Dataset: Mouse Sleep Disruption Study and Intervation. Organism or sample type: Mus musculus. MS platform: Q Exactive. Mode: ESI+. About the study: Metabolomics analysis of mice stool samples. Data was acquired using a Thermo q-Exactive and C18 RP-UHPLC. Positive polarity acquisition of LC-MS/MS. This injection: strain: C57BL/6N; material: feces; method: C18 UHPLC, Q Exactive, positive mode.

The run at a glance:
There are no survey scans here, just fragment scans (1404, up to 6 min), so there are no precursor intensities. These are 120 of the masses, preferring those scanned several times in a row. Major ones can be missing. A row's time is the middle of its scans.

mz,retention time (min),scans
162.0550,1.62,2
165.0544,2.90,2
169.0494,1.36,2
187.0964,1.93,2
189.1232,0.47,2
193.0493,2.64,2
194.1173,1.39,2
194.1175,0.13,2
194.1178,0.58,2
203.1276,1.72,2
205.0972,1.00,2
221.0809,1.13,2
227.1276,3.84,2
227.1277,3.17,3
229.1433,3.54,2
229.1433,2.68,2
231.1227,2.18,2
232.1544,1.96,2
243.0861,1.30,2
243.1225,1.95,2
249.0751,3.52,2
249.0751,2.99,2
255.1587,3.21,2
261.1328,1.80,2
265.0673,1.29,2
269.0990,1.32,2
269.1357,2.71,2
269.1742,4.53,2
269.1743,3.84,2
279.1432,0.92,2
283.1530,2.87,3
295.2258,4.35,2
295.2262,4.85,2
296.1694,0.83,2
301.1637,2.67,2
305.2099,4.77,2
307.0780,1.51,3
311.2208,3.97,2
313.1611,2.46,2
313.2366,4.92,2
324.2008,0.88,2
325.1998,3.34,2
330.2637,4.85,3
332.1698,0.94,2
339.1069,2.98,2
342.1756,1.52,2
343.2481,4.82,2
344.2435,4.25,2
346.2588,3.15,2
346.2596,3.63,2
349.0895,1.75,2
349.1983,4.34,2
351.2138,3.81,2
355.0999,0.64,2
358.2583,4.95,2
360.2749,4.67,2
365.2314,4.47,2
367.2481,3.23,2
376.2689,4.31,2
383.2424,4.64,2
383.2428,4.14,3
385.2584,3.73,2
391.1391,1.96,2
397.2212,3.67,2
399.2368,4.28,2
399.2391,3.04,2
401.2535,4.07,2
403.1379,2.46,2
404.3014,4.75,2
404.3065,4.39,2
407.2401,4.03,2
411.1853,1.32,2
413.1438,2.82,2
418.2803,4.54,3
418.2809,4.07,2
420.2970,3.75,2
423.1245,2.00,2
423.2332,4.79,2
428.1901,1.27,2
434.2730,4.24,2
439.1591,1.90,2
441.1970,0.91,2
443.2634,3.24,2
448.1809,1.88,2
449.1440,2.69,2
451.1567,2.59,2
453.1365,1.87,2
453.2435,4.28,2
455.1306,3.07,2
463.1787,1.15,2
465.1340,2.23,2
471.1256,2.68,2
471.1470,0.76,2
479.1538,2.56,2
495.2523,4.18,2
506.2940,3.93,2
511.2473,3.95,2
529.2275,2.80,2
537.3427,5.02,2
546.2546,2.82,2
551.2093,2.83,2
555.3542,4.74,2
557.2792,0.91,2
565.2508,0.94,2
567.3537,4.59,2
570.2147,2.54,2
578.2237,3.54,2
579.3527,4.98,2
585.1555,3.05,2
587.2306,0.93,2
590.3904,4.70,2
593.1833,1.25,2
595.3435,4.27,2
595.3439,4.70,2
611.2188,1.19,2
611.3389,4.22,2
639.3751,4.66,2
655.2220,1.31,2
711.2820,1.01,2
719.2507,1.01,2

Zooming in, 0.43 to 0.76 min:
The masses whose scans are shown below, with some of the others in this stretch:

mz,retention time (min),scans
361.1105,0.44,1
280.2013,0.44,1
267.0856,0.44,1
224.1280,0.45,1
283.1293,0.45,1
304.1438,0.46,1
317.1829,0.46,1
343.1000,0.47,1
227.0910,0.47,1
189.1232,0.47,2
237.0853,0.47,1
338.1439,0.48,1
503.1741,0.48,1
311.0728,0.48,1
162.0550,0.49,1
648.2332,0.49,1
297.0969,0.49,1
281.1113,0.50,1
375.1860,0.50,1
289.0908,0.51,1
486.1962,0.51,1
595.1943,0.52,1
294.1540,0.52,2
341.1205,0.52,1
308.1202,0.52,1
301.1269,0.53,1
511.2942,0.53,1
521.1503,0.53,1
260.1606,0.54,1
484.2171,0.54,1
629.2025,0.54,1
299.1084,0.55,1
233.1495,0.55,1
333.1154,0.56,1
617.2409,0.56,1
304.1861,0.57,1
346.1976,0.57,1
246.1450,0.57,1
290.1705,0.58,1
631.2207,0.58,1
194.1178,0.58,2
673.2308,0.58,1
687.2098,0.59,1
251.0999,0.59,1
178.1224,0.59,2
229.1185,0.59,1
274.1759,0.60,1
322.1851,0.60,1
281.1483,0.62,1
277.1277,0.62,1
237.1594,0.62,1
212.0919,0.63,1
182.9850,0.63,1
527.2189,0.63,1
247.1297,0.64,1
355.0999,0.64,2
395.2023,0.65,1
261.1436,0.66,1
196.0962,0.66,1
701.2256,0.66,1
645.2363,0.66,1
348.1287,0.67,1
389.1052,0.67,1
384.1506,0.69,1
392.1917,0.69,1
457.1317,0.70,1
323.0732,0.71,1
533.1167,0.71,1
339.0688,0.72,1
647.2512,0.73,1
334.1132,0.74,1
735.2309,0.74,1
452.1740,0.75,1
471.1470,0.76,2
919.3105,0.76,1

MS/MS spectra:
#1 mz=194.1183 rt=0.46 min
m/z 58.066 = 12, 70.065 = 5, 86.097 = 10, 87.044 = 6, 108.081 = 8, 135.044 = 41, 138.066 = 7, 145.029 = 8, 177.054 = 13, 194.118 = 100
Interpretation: Ion formula probably C11H16NO2+. Confidence 0.80.
Annotated peaks:
194.118: precursor
135.044: C8H7O2+ (C3H9N lost)
108.081: C7H10N+ (C4H6O2 lost)
87.044: C4H7O2+
86.097: C5H12N+
70.065: C4H8N+
58.066: C3H8N+

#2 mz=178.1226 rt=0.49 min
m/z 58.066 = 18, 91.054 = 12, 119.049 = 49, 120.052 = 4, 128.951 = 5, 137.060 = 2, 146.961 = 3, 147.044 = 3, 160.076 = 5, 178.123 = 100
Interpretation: The ion is C11H16NO+. A better scan would help confirm this. Confidence 0.97.
Annotated peaks:
178.123: precursor
119.049: C8H7O+ (C3H9N lost)
91.054: C7H7+ (C4H9NO lost)
58.066: C3H8N+
Structure candidates for C11H16NO [M]+, most likely first:
(2-formylphenyl)methyl-trimethylazanium, C[N+](C)(C)Cc1ccccc1C=O, p=0.36
trimethyl(phenacyl)azanium, C[N+](C)(C)CC(=O)c1ccccc1, p=0.21
none of these, p=0.43

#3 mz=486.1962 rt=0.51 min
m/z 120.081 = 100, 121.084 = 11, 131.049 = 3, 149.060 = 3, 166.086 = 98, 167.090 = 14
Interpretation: Ion formula probably C22H32NO11+. Another ion of the same compound would help confirm this. Confidence 0.60.
Annotated peaks:
166.086: C9H12NO2+
120.081: C8H10N+

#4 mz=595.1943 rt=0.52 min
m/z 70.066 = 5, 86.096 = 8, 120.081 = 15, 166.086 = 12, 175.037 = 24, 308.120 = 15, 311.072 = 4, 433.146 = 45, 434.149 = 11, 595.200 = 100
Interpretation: By mass alone: 120.081 C8H10N+, 86.096 C5H12N+, 70.066 C4H8N+. Commonly read as 120.081 (phenylalanine immonium), 86.096 (leucine or isoleucine immonium), though other structures fit. Ranked ion formulas (unconfirmed): C21H36N2NaO16+, score 0.18. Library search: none.

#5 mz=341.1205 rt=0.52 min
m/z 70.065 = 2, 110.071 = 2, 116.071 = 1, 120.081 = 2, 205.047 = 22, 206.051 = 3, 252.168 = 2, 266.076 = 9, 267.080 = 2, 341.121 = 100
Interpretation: Ion formula probably C14H22NaO8+. Confidence 0.51.
Annotated peaks:
341.121: precursor
266.076: C11H15NaO6+•
205.047: C9H10NaO4+

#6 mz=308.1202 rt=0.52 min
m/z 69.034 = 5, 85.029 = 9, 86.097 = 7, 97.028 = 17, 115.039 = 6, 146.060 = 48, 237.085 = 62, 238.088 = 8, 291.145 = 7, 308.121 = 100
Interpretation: C12H19N3NaO5+; most likely C12H19N3O5 as [M+Na]+. No structure assigned. Confidence 0.93.
Annotated peaks:
308.121: precursor
237.085: C9H14N2NaO4+ (C3H5NO lost)
146.060: C9H8NO+
115.039: C5H7O3+
97.028: C5H5O2+
86.097: C5H12N+
85.029: C4H5O2+
69.034: C4H5O+

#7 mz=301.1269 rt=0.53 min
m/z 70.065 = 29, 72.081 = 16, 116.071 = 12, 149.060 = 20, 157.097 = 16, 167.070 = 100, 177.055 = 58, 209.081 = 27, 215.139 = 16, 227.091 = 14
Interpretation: By mass alone: 157.097 C7H13N2O2+, 116.071 C5H10NO2+, 72.081 C4H10N+, 70.065 C4H8N+. Commonly read as 70.065 (proline immonium), though other structures fit. No formula scored well. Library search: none.

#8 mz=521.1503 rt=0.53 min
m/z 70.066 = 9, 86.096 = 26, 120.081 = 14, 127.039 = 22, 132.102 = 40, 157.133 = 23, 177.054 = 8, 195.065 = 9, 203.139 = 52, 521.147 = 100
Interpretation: By mass alone: 127.039 C6H7O3+, 120.081 C8H10N+, 86.096 C5H12N+, 70.066 C4H8N+. Commonly read as 120.081 (phenylalanine immonium), 86.096 (leucine or isoleucine immonium), 70.066 (proline immonium), though other structures fit. No formula scored well. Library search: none.

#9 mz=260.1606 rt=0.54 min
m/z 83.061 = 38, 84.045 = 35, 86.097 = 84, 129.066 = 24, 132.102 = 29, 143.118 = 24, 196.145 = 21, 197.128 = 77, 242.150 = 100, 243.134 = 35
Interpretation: C11H22N3O4+; most likely C11H21N3O4 as [M+H]+. No structure assigned. Confidence 0.99. Class: Carboxylic acids and derivatives.
Annotated peaks:
243.134: C11H19N2O4+ (NH3 lost)
242.150: C11H20N3O3+ (H2O lost)
197.128: C10H17N2O2+ (CH5NO2 lost)
196.145: C10H18N3O+ (CH2O2 + H2O lost)
143.118: C7H15N2O+
132.102: C6H14NO2+
129.066: C5H9N2O2+
86.097: C5H12N+
84.045: C4H6NO+
83.061: C4H7N2+
Structure candidates for C11H21N3O4 [M+H]+, most likely first:
Gln-Ile, CCC(C)C(NC(=O)C(N)CCC(N)=O)C(=O)O, p=0.10
Gln-Leu, CC(C)CC(NC(=O)C(N)CCC(N)=O)C(=O)O, p=0.06
none of these, p=0.84

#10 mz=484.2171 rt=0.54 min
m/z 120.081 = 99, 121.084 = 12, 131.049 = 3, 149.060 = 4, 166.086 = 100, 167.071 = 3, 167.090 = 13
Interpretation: The ion is C23H34NO10+. Confidence 0.96.
Annotated peaks:
166.086: C9H12NO2+
149.060: C9H9O2+
120.081: C8H10N+

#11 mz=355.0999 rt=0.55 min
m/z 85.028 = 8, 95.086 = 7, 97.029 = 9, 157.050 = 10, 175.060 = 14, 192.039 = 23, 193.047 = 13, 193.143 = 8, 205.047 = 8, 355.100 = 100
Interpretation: Losses from the precursor: C6H10O5 to 193.047. By mass alone: 97.029 C5H5O2+, 95.086 C7H11+, 85.028 C4H5O2+. No formula scored well. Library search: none.

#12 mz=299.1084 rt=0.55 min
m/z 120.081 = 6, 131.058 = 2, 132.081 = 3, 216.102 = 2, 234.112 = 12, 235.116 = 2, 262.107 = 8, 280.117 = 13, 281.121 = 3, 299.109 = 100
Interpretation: No formula scored well. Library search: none.

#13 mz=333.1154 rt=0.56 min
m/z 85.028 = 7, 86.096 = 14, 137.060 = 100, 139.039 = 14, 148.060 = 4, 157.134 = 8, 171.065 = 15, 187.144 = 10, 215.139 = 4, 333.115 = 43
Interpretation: By mass alone: 86.096 C5H12N+, 85.028 C4H5O2+. No formula scored well. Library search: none.

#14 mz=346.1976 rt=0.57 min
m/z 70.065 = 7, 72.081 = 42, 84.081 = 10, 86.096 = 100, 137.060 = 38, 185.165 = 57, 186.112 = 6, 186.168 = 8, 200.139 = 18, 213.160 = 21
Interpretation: [M+H]+ of C15H27N3O6; a weak lead is Leu-Val-Asp, CC(C)CC(N)C(=O)NC(C(=O)NC(CC(=O)O)C(=O)O)C(C)C or something close to it. Confidence 0.50. Class: Polypeptides.
Annotated peaks:
213.160: C11H21N2O2+
200.139: C9H18N3O2+
186.112: C9H16NO3+
185.165: C10H21N2O+
137.060: C8H9O2+
86.096: C5H12N+
84.081: C5H10N+
72.081: C4H10N+
70.065: C4H8N+

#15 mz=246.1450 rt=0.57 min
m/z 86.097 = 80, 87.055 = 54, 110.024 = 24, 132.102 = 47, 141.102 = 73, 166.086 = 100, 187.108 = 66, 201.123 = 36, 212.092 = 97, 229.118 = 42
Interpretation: C10H20N3O4+; most likely C10H19N3O4 as [M+H]+. No structure assigned. Confidence 0.97. Class: Carboxylic acids and derivatives.
Annotated peaks:
229.118: C10H17N2O4+ (NH3 lost)
201.123: C9H17N2O3+ (CH3NO lost)
187.108: C8H15N2O3+ (C2H5NO lost)
166.086: C9H12NO2+
141.102: C7H13N2O+
132.102: C6H14NO2+
110.024: C5H4NO2+
87.055: C3H7N2O+
86.097: C5H12N+
Structure candidates for C10H19N3O4 [M+H]+, most likely first:
Asparaginyl-Isoleucine, CCC(C)C(NC(=O)C(N)CC(N)=O)C(=O)O, p=0.18
Asn-Leu, CC(C)CC(NC(=O)C(N)CC(N)=O)C(=O)O, p=0.04
none of these, p=0.78

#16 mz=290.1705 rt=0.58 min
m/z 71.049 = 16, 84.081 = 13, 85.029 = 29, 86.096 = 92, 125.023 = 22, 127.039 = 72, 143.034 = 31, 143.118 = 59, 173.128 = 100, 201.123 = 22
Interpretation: C12H24N3O5+; most likely C12H23N3O5 as [M+H]+. No structure assigned. A better scan would help confirm this. Confidence 0.88.
Annotated peaks:
201.123: C9H17N2O3+ (C3H7NO2 lost)
173.128: C8H17N2O2+
143.118: C7H15N2O+
143.034: C6H7O4+
127.039: C6H7O3+
125.023: C6H5O3+
86.096: C5H12N+
85.029: C4H5O2+
84.081: C5H10N+
71.049: C4H7O+
Structure candidates for C12H23N3O5 [M+H]+, most likely first:
Leu-Ser-Ala, CC(C)CC(N)C(=O)NC(CO)C(=O)NC(C)C(=O)O, p=0.07
Ser-Leu-Ala, CC(C)CC(NC(=O)C(N)CO)C(=O)NC(C)C(=O)O, p=0.06
Gly-Leu-Thr, CC(C)CC(NC(=O)CN)C(=O)NC(C(=O)O)C(C)O, p=0.05
none of these, p=0.82

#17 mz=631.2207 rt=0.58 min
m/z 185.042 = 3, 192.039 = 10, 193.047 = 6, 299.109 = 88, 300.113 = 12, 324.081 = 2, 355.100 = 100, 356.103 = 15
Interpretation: C26H40NaO16+; most likely C26H40O16 as [M+Na]+. No structure assigned. Confidence 0.78.
Annotated peaks:
355.100: C14H20NaO9+
299.109: C12H20NaO7+
193.047: C8H10NaO4+

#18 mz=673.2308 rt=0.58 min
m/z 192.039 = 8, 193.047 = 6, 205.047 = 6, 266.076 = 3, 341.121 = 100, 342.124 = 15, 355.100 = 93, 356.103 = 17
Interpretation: Ranked ion formulas (unconfirmed): C28H42NaO17+, score 0.13. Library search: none.

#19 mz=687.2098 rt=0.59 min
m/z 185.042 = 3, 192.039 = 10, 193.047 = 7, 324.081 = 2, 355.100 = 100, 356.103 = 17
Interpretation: The ion is C28H40NaO18+. Confidence 0.94.
Annotated peaks:
355.100: C14H20NaO9+
193.047: C8H10NaO4+
192.039: C8H9NaO4+•

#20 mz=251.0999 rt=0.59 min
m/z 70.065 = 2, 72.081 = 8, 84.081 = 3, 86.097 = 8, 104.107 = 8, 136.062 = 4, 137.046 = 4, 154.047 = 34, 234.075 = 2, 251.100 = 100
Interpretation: C10H16N2NaO4+; most likely C10H16N2O4 as [M+Na]+. No structure assigned. Confidence 0.92.
Annotated peaks:
251.100: precursor
154.047: C5H9NNaO3+ (C5H7NO lost)
104.107: C5H14NO+
86.097: C5H12N+
84.081: C5H10N+
72.081: C4H10N+
70.065: C4H8N+

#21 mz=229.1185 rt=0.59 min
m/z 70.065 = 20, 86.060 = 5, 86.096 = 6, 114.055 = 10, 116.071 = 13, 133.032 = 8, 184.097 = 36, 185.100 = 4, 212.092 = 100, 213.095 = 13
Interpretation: Elutes with scan 15, and together they fit one molecule, C10H19N3O4, as [M+H]+ there and [M+H-NH3]+ here. The ion is then C10H17N2O4+.
Annotated peaks:
212.092: C10H14NO4+ (NH3 lost)
184.097: C9H14NO3+ (CH3NO lost)
116.071: C5H10NO2+
114.055: C5H8NO2+
86.096: C5H12N+
86.060: C4H8NO+
70.065: C4H8N+

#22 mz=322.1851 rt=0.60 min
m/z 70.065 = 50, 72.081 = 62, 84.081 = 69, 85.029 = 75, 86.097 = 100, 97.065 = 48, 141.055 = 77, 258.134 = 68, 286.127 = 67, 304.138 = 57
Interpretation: By mass alone: 86.097 C5H12N+, 85.029 C4H5O2+, 84.081 C5H10N+, 72.081 C4H10N+, 70.065 C4H8N+. Commonly read as 86.097 (leucine or isoleucine immonium), 84.081 (lysine or pipecolate immonium), 70.065 (proline immonium), though other structures fit. No formula scored well. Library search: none.

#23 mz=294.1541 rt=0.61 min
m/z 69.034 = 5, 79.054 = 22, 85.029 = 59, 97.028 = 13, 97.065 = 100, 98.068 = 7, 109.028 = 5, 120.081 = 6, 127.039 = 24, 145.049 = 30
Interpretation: C12H24NO7+; most likely C12H20O7 as [M+NH4]+. No structure assigned. Confidence 0.98.
Annotated peaks:
145.049: C6H9O4+
127.039: C6H7O3+
109.028: C6H5O2+
97.065: C6H9O+
97.028: C5H5O2+
85.029: C4H5O2+
79.054: C6H7+
69.034: C4H5O+
Structure candidates for C12H20O7 [M+NH4]+, most likely first:
O=C1CCC(OC2OC(CO)C(O)C(O)C2O)CC1, p=0.07
OCC1OC(OC2CC=CCC2O)C(O)C(O)C1O (in silico), p=0.06
none of these, p=0.87

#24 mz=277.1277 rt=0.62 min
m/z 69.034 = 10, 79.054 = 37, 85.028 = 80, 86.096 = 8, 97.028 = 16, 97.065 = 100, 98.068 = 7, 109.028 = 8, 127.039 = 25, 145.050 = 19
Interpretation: The ion is C12H21O7+. Confidence 1.00.
Annotated peaks:
145.050: C6H9O4+
127.039: C6H7O3+
109.028: C6H5O2+
97.065: C6H9O+
97.028: C5H5O2+
85.028: C4H5O2+
79.054: C6H7+
69.034: C4H5O+

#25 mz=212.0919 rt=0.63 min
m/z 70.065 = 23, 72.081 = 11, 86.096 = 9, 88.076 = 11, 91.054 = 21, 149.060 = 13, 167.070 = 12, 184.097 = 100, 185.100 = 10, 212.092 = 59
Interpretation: The ion is C10H14NO4+. Confidence 1.00.
Annotated peaks:
212.092: precursor
184.097: C9H14NO3+ (CO lost)
167.070: C9H11O3+ (CH3NO lost)
149.060: C9H9O2+ (CH5NO2 lost)
91.054: C7H7+
88.076: C4H10NO+
72.081: C4H10N+
70.065: C4H8N+

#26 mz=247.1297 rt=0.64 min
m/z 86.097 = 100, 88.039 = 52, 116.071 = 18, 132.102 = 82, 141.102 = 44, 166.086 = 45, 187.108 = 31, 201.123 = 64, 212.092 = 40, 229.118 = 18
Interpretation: [M+H]+, C10H18N2O5, CC(C)CC(NC(=O)C(N)CC(=O)O)C(=O)O, aspartylleucine [level 2] Regioisomers cannot be ruled out by MS2.
Annotated peaks:
229.118: C10H17N2O4+ (H2O lost)
212.092: C10H14NO4+ (H2O + NH3 lost)
201.123: C9H17N2O3+ (CH2O2 lost)
187.108: C8H15N2O3+ (C2H4O2 lost)
166.086: C9H12NO2+
141.102: C7H13N2O+
132.102: C6H14NO2+
116.071: C5H10NO2+
88.039: C3H6NO2+
86.097: C5H12N+

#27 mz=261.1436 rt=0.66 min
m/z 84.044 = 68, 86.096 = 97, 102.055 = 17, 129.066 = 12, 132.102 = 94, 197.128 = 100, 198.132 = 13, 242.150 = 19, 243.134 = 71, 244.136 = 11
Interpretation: C11H21N2O5+; most likely C11H20N2O5 as [M+H]+. No structure assigned. Confidence 0.98.
Annotated peaks:
243.134: C11H19N2O4+ (H2O lost)
197.128: C10H17N2O2+ (CH2O2 + H2O lost)
132.102: C6H14NO2+
129.066: C5H9N2O2+
102.055: C4H8NO2+
86.096: C5H12N+
84.044: C4H6NO+
Structure candidates for C11H20N2O5 [M+H]+, most likely first:
glutamylisoleucine, CCC(C)C(NC(=O)C(N)CCC(=O)O)C(=O)O, p=0.43
Glu-Leu, CC(C)CC(NC(=O)C(N)CCC(=O)O)C(=O)O, p=0.03
gamma-Glu-Ile, CCC(C)C(NC(=O)CCC(N)C(=O)O)C(=O)O, p=0.03
none of these, p=0.51

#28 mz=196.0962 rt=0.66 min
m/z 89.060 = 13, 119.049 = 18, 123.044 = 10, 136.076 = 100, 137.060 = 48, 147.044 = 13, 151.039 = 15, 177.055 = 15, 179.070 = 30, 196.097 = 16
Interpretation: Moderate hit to Tyrosine methyl ester, COC(=O)C(N)Cc1ccc(O)cc1; C10H13NO3 as [M+H]+. The formula is firmer than the structure.
Annotated peaks:
196.097: precursor
179.070: C10H11O3+ (NH3 lost)
147.044: C9H7O2+
137.060: C8H9O2+ (C2H5NO lost)
136.076: C8H10NO+ (C2H4O2 lost)
119.049: C8H7O+ (C2H7NO2 lost)

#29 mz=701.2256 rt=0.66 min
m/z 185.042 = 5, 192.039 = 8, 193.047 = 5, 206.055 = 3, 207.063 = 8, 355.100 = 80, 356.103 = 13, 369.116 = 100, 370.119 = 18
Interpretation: Ranked ion formulas (unconfirmed): C29H42NaO18+, score 0.59. If right, neutral C29H42O18, [M+Na]+. Under C29H42NaO18+: fragment formulas: 369.116 C15H22NaO9+, 355.100 C14H20NaO9+, 207.063 C9H12NaO4+, 193.047 C8H10NaO4+, 185.042 C6H10NaO5+. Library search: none.

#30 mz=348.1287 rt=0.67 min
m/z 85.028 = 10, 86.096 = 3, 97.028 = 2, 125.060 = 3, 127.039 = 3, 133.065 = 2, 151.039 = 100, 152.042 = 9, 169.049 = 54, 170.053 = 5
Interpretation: C14H22NO9+; most likely C14H18O9 as [M+NH4]+. No structure assigned. Confidence 0.95.
Annotated peaks:
169.049: C8H9O4+
151.039: C8H7O3+
85.028: C4H5O2+
Structure candidates for C14H18O9 [M+NH4]+, most likely first:
O=C(O)Cc1ccc(O)cc1OC1OC(CO)C(O)C(O)C1O, p=0.21
Phenylacetic acid + 2O, O-Hex, O=C(O)Cc1cc(O)ccc1OC1OC(CO)C(O)C(O)C1O, p=0.04
none of these, p=0.75

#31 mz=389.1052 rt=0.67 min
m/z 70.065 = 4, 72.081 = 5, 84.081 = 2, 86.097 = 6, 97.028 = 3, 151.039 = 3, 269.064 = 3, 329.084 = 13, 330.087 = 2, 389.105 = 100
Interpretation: Losses from the precursor: C2H4O2 to 329.084. By mass alone: 86.097 C5H12N+, 84.081 C5H10N+, 72.081 C4H10N+, 70.065 C4H8N+. Commonly read as 86.097 (leucine or isoleucine immonium), 70.065 (proline immonium), though other structures fit. No formula scored well. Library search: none.

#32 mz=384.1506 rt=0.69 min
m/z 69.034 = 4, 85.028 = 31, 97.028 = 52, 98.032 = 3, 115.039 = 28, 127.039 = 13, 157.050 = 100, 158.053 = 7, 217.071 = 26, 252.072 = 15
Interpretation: C14H26NO11+; most likely C14H22O11 as [M+NH4]+. No structure assigned. Confidence 0.98. Class: Organooxygen compounds.
Annotated peaks:
252.072: C8H14NO8+
217.071: C9H13O6+
157.050: C7H9O4+
127.039: C6H7O3+
115.039: C5H7O3+
97.028: C5H5O2+
85.028: C4H5O2+
69.034: C4H5O+

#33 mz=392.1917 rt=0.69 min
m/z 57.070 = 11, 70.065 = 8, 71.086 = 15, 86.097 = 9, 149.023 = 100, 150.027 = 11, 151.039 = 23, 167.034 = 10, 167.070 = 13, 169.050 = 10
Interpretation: Ion formula probably C17H30NO9+. The call may need more than this one scan. Confidence 0.56.
Annotated peaks:
169.050: C8H9O4+
167.070: C9H11O3+
167.034: C8H7O4+
151.039: C8H7O3+
149.023: C8H5O3+
71.086: C5H11+
57.070: C4H9+

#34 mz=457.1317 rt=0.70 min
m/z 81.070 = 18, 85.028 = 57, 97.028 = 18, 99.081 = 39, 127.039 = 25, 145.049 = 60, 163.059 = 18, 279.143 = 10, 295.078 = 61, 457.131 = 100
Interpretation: Losses from the precursor: C6H10O5 to 295.078. By mass alone: 127.039 C6H7O3+, 99.081 C6H11O+, 85.028 C4H5O2+, 81.070 C6H9+. No formula scored well. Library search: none.

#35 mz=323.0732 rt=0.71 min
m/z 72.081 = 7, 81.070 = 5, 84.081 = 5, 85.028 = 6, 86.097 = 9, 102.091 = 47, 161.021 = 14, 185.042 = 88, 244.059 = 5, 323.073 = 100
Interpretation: Losses from the precursor: C6H10O5 to 161.021. By mass alone: 86.097 C5H12N+, 85.028 C4H5O2+, 84.081 C5H10N+, 81.070 C6H9+, 72.081 C4H10N+. Ranked ion formulas (unconfirmed): C11H19N2O5S2+, score 0.12. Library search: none.

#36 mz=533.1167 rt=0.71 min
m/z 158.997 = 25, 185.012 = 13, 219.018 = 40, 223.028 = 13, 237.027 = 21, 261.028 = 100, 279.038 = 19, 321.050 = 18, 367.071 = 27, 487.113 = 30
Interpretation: Losses from the precursor: CH2O2 to 487.113. Ranked ion formulas (unconfirmed): C19H25N4O12S+, score 0.12. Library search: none.

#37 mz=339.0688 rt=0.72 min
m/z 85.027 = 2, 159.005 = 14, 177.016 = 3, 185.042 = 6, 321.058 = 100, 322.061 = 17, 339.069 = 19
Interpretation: C13H16NaO9+; most likely C13H16O9 as [M+Na]+. No structure assigned. Confidence 0.98.
Annotated peaks:
339.069: precursor
321.058: C13H14NaO8+ (H2O lost)
185.042: C6H10NaO5+
159.005: C7H4NaO3+

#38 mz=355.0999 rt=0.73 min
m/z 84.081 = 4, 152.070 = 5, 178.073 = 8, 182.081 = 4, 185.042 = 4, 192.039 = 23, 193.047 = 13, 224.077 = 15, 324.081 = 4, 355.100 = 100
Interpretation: Losses from the precursor: C6H10O5 to 193.047. By mass alone: 84.081 C5H10N+. Commonly read as 84.081 (lysine or pipecolate immonium), though other structures fit. No formula scored well. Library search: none.

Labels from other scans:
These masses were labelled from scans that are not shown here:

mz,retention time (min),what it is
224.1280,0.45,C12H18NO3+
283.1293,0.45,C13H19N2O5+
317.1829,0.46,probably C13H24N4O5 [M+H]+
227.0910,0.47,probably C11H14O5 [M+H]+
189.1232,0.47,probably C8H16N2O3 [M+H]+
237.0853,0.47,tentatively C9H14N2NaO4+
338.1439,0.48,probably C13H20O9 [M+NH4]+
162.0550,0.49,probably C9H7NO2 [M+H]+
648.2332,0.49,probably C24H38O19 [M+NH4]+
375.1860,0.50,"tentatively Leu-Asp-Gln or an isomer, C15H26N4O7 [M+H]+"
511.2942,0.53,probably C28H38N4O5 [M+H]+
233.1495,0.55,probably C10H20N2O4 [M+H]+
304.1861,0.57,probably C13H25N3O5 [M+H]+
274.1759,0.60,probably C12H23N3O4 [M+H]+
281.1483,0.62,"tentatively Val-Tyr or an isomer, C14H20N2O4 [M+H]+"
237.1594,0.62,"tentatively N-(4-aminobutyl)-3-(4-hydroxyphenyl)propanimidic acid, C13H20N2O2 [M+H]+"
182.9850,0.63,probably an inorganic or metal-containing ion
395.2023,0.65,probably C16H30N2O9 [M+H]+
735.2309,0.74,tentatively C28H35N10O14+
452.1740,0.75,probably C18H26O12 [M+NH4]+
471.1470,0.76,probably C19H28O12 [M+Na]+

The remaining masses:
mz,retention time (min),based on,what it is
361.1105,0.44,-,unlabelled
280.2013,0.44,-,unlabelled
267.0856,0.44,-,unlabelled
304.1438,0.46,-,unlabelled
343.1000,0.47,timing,probably [M+Na]+ of the molecule that gives 338.1439 (C13H20O9)
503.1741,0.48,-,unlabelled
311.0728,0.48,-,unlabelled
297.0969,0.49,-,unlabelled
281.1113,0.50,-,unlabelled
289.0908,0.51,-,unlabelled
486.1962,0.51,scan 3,tentatively C22H32NO11+
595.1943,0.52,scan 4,unlabelled
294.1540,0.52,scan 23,probably C12H20O7 [M+NH4]+
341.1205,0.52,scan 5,tentatively C14H22NaO8+
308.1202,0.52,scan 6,probably C12H19N3O5 [M+Na]+
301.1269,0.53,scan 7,unlabelled
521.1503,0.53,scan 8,unlabelled
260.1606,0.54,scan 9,probably C11H21N3O4 [M+H]+
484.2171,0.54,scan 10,C23H34NO10+
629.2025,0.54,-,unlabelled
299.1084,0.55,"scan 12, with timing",probably [M+Na]+ of the molecule that gives 294.1540 (C12H20O7)
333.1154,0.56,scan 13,unlabelled
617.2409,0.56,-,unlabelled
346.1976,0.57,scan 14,"tentatively Leu-Val-Asp or an isomer, C15H27N3O6 [M+H]+"
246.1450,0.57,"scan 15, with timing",probably [M+NH4]+ of the molecule that gives 251.0999 (C10H16N2O4)
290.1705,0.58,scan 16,probably C12H23N3O5 [M+H]+
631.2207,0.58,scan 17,probably C26H40O16 [M+Na]+
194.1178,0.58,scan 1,tentatively C11H16NO2+
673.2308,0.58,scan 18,unlabelled
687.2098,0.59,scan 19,C28H40NaO18+
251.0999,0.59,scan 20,probably C10H16N2O4 [M+Na]+
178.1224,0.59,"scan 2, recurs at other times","probably C11H16NO+ (perhaps background, or a peak's tail)"
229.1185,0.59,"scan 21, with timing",probably [M+H-H2O]+ of the molecule that gives 247.1297 (putatively aspartylleucine or an isomer)
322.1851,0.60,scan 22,unlabelled
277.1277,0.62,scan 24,C12H21O7+
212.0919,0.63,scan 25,C10H14NO4+
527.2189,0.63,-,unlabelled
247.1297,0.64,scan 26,"putatively aspartylleucine or an isomer, C10H18N2O5 [M+H]+"
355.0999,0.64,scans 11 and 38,unlabelled
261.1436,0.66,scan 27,probably C11H20N2O5 [M+H]+
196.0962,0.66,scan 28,"tentatively Tyrosine methyl ester or an isomer, C10H13NO3 [M+H]+"
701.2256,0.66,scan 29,unlabelled
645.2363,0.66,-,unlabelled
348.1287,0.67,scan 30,probably C14H18O9 [M+NH4]+
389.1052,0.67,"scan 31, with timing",probably [M+Na]+ of the molecule that gives 384.1506 (C14H22O11)
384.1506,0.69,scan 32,probably C14H22O11 [M+NH4]+
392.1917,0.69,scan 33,tentatively C17H30NO9+
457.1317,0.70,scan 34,unlabelled
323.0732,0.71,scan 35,unlabelled
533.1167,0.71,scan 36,unlabelled
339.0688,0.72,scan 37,probably C13H16O9 [M+Na]+
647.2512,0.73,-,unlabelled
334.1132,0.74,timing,probably [M+NH4]+ of the molecule that gives 339.0688 (C13H16O9)
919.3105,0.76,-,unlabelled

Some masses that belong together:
- At 0.48 min, 2 masses probably come from one molecule, C13H20O9: 338.1439 [M+NH4]+ and 343.1000 [M+Na]+.
- At 0.52 min, 2 masses probably come from one molecule, C12H20O7: 294.1540 [M+NH4]+ and 299.1084 [M+Na]+.
- At 0.59 min, 2 masses probably come from one molecule, C10H16N2O4: 251.0999 [M+Na]+ and 246.1450 [M+NH4]+.
- At 0.64 min, 2 masses probably come from one molecule, putatively aspartylleucine or an isomer (C10H18N2O5): 247.1297 [M+H]+ and 229.1185 [M+H-H2O]+.
- At 0.69 min, 2 masses probably come from one molecule, C14H22O11: 384.1506 [M+NH4]+ and 389.1052 [M+Na]+.
- At 0.72 min, 2 masses probably come from one molecule, C13H16O9: 339.0688 [M+Na]+ and 334.1132 [M+NH4]+.